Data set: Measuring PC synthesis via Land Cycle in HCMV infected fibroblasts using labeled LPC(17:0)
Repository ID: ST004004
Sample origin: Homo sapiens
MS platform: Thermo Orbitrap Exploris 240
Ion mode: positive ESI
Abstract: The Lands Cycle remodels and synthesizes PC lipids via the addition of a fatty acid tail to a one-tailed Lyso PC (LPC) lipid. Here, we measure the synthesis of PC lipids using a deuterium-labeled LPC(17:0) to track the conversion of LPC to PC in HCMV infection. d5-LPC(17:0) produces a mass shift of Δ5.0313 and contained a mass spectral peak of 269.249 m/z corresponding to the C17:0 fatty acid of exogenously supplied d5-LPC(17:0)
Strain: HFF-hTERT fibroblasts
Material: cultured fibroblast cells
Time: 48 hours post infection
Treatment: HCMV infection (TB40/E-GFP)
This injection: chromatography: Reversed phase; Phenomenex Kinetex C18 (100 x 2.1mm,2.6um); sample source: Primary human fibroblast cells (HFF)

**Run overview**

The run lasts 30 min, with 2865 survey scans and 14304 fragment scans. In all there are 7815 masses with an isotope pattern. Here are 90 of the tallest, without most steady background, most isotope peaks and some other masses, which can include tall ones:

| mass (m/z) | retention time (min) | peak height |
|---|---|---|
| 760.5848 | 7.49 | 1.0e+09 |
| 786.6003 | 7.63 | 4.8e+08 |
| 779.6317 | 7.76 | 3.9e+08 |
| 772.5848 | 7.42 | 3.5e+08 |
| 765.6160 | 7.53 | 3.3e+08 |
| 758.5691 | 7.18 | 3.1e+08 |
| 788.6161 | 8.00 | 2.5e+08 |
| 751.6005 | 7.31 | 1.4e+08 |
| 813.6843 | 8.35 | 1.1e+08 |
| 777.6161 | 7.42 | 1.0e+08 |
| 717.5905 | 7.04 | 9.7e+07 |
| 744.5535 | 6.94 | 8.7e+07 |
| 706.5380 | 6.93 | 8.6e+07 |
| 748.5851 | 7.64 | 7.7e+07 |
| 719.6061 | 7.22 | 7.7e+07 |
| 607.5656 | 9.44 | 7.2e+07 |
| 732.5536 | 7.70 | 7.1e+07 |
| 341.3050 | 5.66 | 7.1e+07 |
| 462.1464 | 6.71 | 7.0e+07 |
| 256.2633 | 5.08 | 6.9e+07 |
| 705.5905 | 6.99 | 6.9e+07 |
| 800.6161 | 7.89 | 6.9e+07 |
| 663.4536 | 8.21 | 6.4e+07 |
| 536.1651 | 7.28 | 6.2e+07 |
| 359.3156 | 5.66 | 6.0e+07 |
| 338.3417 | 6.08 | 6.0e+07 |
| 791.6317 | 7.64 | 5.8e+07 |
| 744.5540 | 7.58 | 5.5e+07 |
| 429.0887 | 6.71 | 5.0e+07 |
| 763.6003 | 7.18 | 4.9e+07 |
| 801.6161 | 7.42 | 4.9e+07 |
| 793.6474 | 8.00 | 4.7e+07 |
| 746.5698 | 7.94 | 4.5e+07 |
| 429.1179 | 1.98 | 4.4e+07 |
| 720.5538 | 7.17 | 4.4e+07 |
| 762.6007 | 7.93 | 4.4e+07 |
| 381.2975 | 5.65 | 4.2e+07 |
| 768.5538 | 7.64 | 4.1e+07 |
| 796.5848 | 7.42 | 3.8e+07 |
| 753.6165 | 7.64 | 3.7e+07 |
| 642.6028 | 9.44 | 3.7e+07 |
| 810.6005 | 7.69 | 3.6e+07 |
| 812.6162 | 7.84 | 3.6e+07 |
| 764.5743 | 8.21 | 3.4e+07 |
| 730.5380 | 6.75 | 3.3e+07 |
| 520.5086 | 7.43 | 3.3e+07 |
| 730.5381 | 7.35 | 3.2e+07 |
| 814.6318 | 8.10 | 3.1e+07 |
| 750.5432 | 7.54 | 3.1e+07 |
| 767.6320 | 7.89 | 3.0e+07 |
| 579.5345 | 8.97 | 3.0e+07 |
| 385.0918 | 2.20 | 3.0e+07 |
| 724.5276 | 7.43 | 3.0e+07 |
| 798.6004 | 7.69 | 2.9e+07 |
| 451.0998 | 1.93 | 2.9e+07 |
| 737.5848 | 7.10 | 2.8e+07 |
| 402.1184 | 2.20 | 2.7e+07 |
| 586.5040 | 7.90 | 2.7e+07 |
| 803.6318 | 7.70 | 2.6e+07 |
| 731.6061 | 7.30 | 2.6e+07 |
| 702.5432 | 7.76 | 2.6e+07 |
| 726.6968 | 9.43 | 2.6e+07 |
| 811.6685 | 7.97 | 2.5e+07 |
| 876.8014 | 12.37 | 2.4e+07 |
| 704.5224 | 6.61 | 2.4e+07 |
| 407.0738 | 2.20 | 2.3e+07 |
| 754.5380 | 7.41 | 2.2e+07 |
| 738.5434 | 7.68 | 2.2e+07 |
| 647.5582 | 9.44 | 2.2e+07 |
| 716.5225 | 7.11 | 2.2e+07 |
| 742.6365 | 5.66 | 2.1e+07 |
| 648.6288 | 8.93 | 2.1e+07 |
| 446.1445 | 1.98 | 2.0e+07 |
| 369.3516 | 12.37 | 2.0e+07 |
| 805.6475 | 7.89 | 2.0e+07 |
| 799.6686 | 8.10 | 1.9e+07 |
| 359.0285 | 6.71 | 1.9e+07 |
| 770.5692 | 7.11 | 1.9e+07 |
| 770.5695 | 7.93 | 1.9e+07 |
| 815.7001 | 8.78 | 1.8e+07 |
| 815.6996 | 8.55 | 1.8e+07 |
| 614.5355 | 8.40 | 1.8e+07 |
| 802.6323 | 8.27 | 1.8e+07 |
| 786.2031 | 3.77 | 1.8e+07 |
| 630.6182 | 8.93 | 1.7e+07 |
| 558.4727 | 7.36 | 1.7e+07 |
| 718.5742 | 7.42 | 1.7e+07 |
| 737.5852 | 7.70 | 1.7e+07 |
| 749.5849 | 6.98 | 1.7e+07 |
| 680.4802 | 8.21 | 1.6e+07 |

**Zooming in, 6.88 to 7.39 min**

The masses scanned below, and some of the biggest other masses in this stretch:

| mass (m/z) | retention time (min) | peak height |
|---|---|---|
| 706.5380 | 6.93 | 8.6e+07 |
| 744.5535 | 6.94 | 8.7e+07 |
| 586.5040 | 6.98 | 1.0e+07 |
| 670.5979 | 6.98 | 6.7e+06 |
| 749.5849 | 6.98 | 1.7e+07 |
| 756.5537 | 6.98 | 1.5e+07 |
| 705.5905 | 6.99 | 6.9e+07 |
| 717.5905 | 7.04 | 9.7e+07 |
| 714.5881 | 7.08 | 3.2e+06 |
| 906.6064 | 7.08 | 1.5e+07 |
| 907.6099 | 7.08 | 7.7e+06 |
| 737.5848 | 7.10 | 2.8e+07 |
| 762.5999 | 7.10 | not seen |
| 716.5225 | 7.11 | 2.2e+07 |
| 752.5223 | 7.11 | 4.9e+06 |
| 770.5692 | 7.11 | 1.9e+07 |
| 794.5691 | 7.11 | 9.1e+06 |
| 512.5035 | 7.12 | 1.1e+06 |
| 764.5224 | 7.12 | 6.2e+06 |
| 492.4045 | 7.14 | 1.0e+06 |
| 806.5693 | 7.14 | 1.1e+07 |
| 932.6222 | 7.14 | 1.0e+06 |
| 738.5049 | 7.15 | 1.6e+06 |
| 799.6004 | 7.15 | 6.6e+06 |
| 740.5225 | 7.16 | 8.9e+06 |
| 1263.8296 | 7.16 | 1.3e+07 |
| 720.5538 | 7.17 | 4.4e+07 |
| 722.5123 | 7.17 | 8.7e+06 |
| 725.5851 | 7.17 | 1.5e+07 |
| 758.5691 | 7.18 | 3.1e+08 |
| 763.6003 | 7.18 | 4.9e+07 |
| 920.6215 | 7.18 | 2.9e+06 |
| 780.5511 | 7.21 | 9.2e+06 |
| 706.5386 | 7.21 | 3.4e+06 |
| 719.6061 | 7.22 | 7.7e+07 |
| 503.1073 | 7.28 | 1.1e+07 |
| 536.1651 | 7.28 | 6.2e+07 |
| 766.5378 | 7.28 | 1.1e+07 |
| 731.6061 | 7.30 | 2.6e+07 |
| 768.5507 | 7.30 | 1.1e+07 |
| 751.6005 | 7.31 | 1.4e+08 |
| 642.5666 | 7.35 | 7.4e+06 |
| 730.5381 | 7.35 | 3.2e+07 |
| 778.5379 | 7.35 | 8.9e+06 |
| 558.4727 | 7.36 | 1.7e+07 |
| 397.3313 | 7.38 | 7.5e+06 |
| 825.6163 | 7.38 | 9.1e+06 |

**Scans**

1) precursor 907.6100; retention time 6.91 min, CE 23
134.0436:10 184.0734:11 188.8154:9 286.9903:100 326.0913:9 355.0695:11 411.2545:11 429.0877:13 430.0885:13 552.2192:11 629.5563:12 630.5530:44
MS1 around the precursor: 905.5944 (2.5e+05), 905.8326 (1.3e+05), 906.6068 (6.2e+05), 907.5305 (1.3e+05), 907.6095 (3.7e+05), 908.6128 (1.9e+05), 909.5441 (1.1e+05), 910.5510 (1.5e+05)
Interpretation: Composition C47H89NO13P+; not identified further. The selected precursor is its M+1 isotope peak. Estimated probability 0.94.

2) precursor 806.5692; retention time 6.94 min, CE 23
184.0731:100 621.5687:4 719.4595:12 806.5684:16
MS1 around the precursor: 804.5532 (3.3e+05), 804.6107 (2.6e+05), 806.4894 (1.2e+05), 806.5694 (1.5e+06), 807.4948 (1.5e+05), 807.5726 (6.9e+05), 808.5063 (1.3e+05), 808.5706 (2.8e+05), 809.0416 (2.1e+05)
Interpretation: PC 38:6, C46H80NO8P, [M+H]+; phosphatidylcholine by its class-specific fragments.
Peak assignments:
806.5684 C46H81NO8P+ precursor
184.0731 C5H15NO4P+

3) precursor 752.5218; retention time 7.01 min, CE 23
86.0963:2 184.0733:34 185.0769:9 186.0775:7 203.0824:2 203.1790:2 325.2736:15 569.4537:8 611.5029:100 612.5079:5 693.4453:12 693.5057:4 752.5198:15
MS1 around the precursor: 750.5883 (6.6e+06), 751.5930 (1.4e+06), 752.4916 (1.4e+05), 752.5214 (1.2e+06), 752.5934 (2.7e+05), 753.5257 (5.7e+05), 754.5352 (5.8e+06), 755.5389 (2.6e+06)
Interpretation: Composition C42H75NO8P+; not identified further. Estimated probability 1.00.
Peak assignments:
752.5198 C42H75NO8P+ precursor
611.5029 C40H67O4+
569.4537 C30H66O7P+
325.2736 C20H37O3+
184.0733 C5H15NO4P+

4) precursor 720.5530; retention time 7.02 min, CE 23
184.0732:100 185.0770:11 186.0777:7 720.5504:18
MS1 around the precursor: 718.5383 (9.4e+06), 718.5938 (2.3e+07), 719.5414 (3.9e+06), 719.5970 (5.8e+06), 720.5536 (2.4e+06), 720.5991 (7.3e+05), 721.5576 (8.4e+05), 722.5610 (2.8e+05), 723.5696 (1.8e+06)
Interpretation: Lipid PC 31:0 (C39H78NO8P, [M+H]+); chains and positions are not fixed. Estimated probability 0.95.
Peak assignments:
720.5504 C39H79NO8P+ precursor
184.0732 C5H15NO4P+

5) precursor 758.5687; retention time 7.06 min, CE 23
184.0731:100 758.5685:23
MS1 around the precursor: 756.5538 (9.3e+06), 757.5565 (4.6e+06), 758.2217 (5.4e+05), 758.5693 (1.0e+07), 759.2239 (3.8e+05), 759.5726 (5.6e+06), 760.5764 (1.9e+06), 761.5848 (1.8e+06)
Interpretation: C42H81NO8P+; most likely C42H80NO8P as [M+H]+. No structure assigned. Estimated probability 0.97.
Peak assignments:
758.5685 C42H81NO8P+ precursor
184.0731 C5H15NO4P+

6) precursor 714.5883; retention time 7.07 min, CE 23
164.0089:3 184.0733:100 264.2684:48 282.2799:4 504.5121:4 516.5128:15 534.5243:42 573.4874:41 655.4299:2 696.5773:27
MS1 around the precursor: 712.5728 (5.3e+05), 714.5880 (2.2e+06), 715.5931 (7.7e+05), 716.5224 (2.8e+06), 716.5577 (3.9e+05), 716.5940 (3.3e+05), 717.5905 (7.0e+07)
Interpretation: Fragments are those of a hexosylceramide. Mass fits HexCer 18:1;O2/17:0, C41H79NO8, as [M+H]+. Double-bond positions are not determined.
Peak assignments:
696.5773 C41H78NO7+ loss of H2O
534.5243 C35H68NO2+
516.5128 C35H66NO+
264.2684 C18H34N+

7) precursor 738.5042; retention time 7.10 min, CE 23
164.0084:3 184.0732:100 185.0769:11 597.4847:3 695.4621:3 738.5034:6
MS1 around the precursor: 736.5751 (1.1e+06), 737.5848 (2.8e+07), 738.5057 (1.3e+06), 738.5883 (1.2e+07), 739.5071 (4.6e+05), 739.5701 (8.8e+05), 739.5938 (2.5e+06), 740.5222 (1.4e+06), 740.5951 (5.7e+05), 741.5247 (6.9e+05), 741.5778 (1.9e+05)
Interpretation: Composition C41H73NO8P+; not identified further. Estimated probability 0.99.
Peak assignments:
738.5034 C41H73NO8P+ precursor
184.0732 C5H15NO4P+

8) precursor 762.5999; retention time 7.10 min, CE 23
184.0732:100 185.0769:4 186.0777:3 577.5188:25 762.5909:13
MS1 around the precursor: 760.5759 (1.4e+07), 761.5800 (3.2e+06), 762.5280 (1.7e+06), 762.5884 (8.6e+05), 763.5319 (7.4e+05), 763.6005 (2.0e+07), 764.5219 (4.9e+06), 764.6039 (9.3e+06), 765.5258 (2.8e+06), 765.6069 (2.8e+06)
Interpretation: Level 3: PC 34:0 | C42H84NO8P | [M+H]+.
Peak assignments:
577.5188 C37H69O4+
184.0732 C5H15NO4P+

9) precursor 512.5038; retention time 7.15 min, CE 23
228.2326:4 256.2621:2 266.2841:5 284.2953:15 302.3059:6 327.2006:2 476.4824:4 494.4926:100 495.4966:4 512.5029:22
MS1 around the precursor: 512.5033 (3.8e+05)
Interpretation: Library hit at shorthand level: Cer 32:0;O2 | C32H65NO3 | [M+H]+.
Peak assignments:
512.5029 C32H66NO3+ precursor
494.4926 C32H64NO2+ loss of H2O
476.4824 C32H62NO+ loss of 2 H2O
302.3059 C18H40NO2+
284.2953 C18H38NO+
266.2841 C18H36N+
228.2326 C14H30NO+

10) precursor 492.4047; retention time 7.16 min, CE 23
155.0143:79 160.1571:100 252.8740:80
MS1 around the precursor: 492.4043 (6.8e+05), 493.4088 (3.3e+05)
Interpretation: Best ion formula, uncertain: C30H54NO4+. This scan alone may not settle the call. Much of the strong signal is not assigned to this ion.

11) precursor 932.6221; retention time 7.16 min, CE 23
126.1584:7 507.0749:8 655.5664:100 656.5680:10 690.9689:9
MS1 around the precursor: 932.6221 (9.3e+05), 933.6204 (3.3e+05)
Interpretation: [M+NH4]+ of PI 40:4, C49H87O13P (rule-based lipid annotation).
Peak assignments:
655.5664 C43H75O4+

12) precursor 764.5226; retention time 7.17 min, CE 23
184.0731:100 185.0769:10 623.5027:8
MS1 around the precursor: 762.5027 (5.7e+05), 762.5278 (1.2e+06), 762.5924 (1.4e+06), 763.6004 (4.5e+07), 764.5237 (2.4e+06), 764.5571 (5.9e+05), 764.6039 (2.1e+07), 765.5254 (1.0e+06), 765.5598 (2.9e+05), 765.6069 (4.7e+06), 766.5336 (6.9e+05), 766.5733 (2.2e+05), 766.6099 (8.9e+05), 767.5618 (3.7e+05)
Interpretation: Composition C43H75NO8P+; not identified further. Estimated probability 0.99.
Peak assignments:
623.5027 C41H67O4+
184.0731 C5H15NO4P+

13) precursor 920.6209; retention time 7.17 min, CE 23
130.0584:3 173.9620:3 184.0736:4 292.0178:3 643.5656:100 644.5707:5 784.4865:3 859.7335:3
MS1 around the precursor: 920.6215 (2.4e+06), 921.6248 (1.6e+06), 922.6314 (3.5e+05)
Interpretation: phosphatidylinositol; PI 39:3; C48H87O13P; [M+NH4]+.
Peak assignments:
643.5656 C42H75O4+

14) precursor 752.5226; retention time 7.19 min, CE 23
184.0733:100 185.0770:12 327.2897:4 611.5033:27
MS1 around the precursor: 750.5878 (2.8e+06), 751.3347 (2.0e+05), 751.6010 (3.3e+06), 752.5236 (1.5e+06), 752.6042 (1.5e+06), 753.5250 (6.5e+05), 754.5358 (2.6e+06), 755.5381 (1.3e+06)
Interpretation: Composition C42H75NO8P+; not identified further. Estimated probability 0.97. Class: Glycerophospholipids.
Peak assignments:
611.5033 C40H67O4+
327.2897 C20H39O3+
184.0733 C5H15NO4P+

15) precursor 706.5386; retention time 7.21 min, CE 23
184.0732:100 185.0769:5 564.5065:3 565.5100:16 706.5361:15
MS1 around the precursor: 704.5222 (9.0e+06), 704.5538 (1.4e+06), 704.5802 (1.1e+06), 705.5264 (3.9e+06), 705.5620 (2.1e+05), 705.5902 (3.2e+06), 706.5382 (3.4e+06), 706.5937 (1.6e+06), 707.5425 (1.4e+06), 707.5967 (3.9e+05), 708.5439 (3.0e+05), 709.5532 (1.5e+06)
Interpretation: phosphatidylcholine; PC 30:0; C38H76NO8P; [M+H]+.
Peak assignments:
706.5361 C38H77NO8P+ precursor
184.0732 C5H15NO4P+

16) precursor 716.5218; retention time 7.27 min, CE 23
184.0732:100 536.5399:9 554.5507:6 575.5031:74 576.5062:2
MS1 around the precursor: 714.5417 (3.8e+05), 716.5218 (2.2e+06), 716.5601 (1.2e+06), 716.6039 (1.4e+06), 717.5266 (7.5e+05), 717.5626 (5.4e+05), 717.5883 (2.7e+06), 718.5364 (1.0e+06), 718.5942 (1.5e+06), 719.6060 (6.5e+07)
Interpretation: Composition C39H75NO8P+; not identified further. Estimated probability 1.00.
Peak assignments:
575.5031 C37H67O4+
554.5507 C35H72NO3+
536.5399 C35H70NO2+
184.0732 C5H15NO4P+

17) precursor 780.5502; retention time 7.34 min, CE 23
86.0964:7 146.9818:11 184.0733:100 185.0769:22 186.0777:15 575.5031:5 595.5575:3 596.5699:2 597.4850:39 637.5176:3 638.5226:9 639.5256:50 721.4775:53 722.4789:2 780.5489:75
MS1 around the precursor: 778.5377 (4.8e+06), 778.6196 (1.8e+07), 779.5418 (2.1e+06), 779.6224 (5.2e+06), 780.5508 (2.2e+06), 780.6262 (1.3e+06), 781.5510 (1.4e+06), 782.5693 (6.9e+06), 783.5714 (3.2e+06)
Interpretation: This mass peaks at the same time as that of scan 5, and the two masses fit one molecule, C42H80NO8P, as [M+H]+ there and [M+Na]+ here. So this ion is probably C42H80NNaO8P+.
Peak assignments:
780.5489 C42H80NNaO8P+ precursor
721.4775 C39H71NaO8P+ loss of C3H9N
638.5226 C36H74NNaO4P+
575.5031 C37H67O4+
146.9818 C2H5NaO4P+
86.0964 C5H12N+

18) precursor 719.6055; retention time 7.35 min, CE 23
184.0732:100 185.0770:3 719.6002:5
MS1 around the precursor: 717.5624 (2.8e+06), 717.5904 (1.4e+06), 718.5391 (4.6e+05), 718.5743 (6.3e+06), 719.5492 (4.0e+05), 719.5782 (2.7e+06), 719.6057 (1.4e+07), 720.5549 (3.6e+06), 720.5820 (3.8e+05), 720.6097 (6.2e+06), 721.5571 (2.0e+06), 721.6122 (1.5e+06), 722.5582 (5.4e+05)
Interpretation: Lipid SM 35:0;O2 (C40H83N2O6P, [M+H]+); chains and positions are not fixed. Estimated probability 0.98.
Peak assignments:
719.6002 C40H84N2O6P+ precursor
184.0732 C5H15NO4P+

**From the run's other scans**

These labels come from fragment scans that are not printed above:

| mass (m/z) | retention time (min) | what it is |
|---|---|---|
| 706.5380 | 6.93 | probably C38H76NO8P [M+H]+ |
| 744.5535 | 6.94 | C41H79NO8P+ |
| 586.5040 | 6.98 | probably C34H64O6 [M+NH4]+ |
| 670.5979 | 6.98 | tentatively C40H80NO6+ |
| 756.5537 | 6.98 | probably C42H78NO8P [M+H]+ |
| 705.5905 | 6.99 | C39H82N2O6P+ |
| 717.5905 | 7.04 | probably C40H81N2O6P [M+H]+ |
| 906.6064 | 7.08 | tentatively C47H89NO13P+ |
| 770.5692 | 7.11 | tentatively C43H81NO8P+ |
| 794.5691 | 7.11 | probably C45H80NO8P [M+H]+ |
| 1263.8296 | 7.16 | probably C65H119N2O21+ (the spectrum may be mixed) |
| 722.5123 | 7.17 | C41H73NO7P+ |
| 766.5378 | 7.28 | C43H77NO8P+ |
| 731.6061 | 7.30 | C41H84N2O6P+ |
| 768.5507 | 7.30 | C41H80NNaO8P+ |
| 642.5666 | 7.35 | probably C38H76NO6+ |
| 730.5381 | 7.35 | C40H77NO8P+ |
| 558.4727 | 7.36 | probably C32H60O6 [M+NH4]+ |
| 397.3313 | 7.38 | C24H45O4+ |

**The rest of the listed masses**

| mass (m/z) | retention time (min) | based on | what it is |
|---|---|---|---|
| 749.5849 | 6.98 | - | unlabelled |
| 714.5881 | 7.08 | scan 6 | HexCer 18:1;O2/17:0, C41H79NO8 [M+H]+ |
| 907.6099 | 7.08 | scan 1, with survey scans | probably an isotope peak of 906.6064 |
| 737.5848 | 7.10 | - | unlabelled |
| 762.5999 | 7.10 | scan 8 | PC 34:0, C42H84NO8P [M+H]+ (not in the survey scan, so doubtful) |
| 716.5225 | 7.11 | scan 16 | C39H75NO8P+ |
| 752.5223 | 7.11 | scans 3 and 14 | C42H75NO8P+ |
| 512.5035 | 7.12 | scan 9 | putatively Cer 32:0;O2, C32H65NO3 [M+H]+ |
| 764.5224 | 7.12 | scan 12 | C43H75NO8P+ |
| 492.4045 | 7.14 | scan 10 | tentatively C30H54NO4+ (the spectrum may be mixed) |
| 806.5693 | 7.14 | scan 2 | PC 38:6, C46H80NO8P [M+H]+ |
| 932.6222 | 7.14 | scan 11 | PI 40:4, C49H87O13P [M+NH4]+ |
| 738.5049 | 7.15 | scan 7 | C41H73NO8P+ |
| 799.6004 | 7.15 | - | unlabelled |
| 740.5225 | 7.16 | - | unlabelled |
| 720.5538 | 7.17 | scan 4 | PC 31:0, C39H78NO8P [M+H]+ |
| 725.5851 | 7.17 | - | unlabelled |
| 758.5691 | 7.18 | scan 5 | probably C42H80NO8P [M+H]+ |
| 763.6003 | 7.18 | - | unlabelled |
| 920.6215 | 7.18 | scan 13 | PI 39:3, C48H87O13P [M+NH4]+ |
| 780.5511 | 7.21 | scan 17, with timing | probably [M+Na]+ of the molecule that gives 758.5691 (C42H80NO8P) |
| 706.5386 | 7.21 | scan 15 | PC 30:0, C38H76NO8P [M+H]+ |
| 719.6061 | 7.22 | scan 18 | SM 35:0;O2, C40H83N2O6P [M+H]+ |
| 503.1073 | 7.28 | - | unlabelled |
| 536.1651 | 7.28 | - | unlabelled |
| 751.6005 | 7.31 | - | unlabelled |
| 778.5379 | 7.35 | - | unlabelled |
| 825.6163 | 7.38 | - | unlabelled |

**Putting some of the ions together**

- At 7.18 min, 2 masses probably come from one molecule, C42H80NO8P: 758.5691 [M+H]+ and 780.5511 [M+Na]+.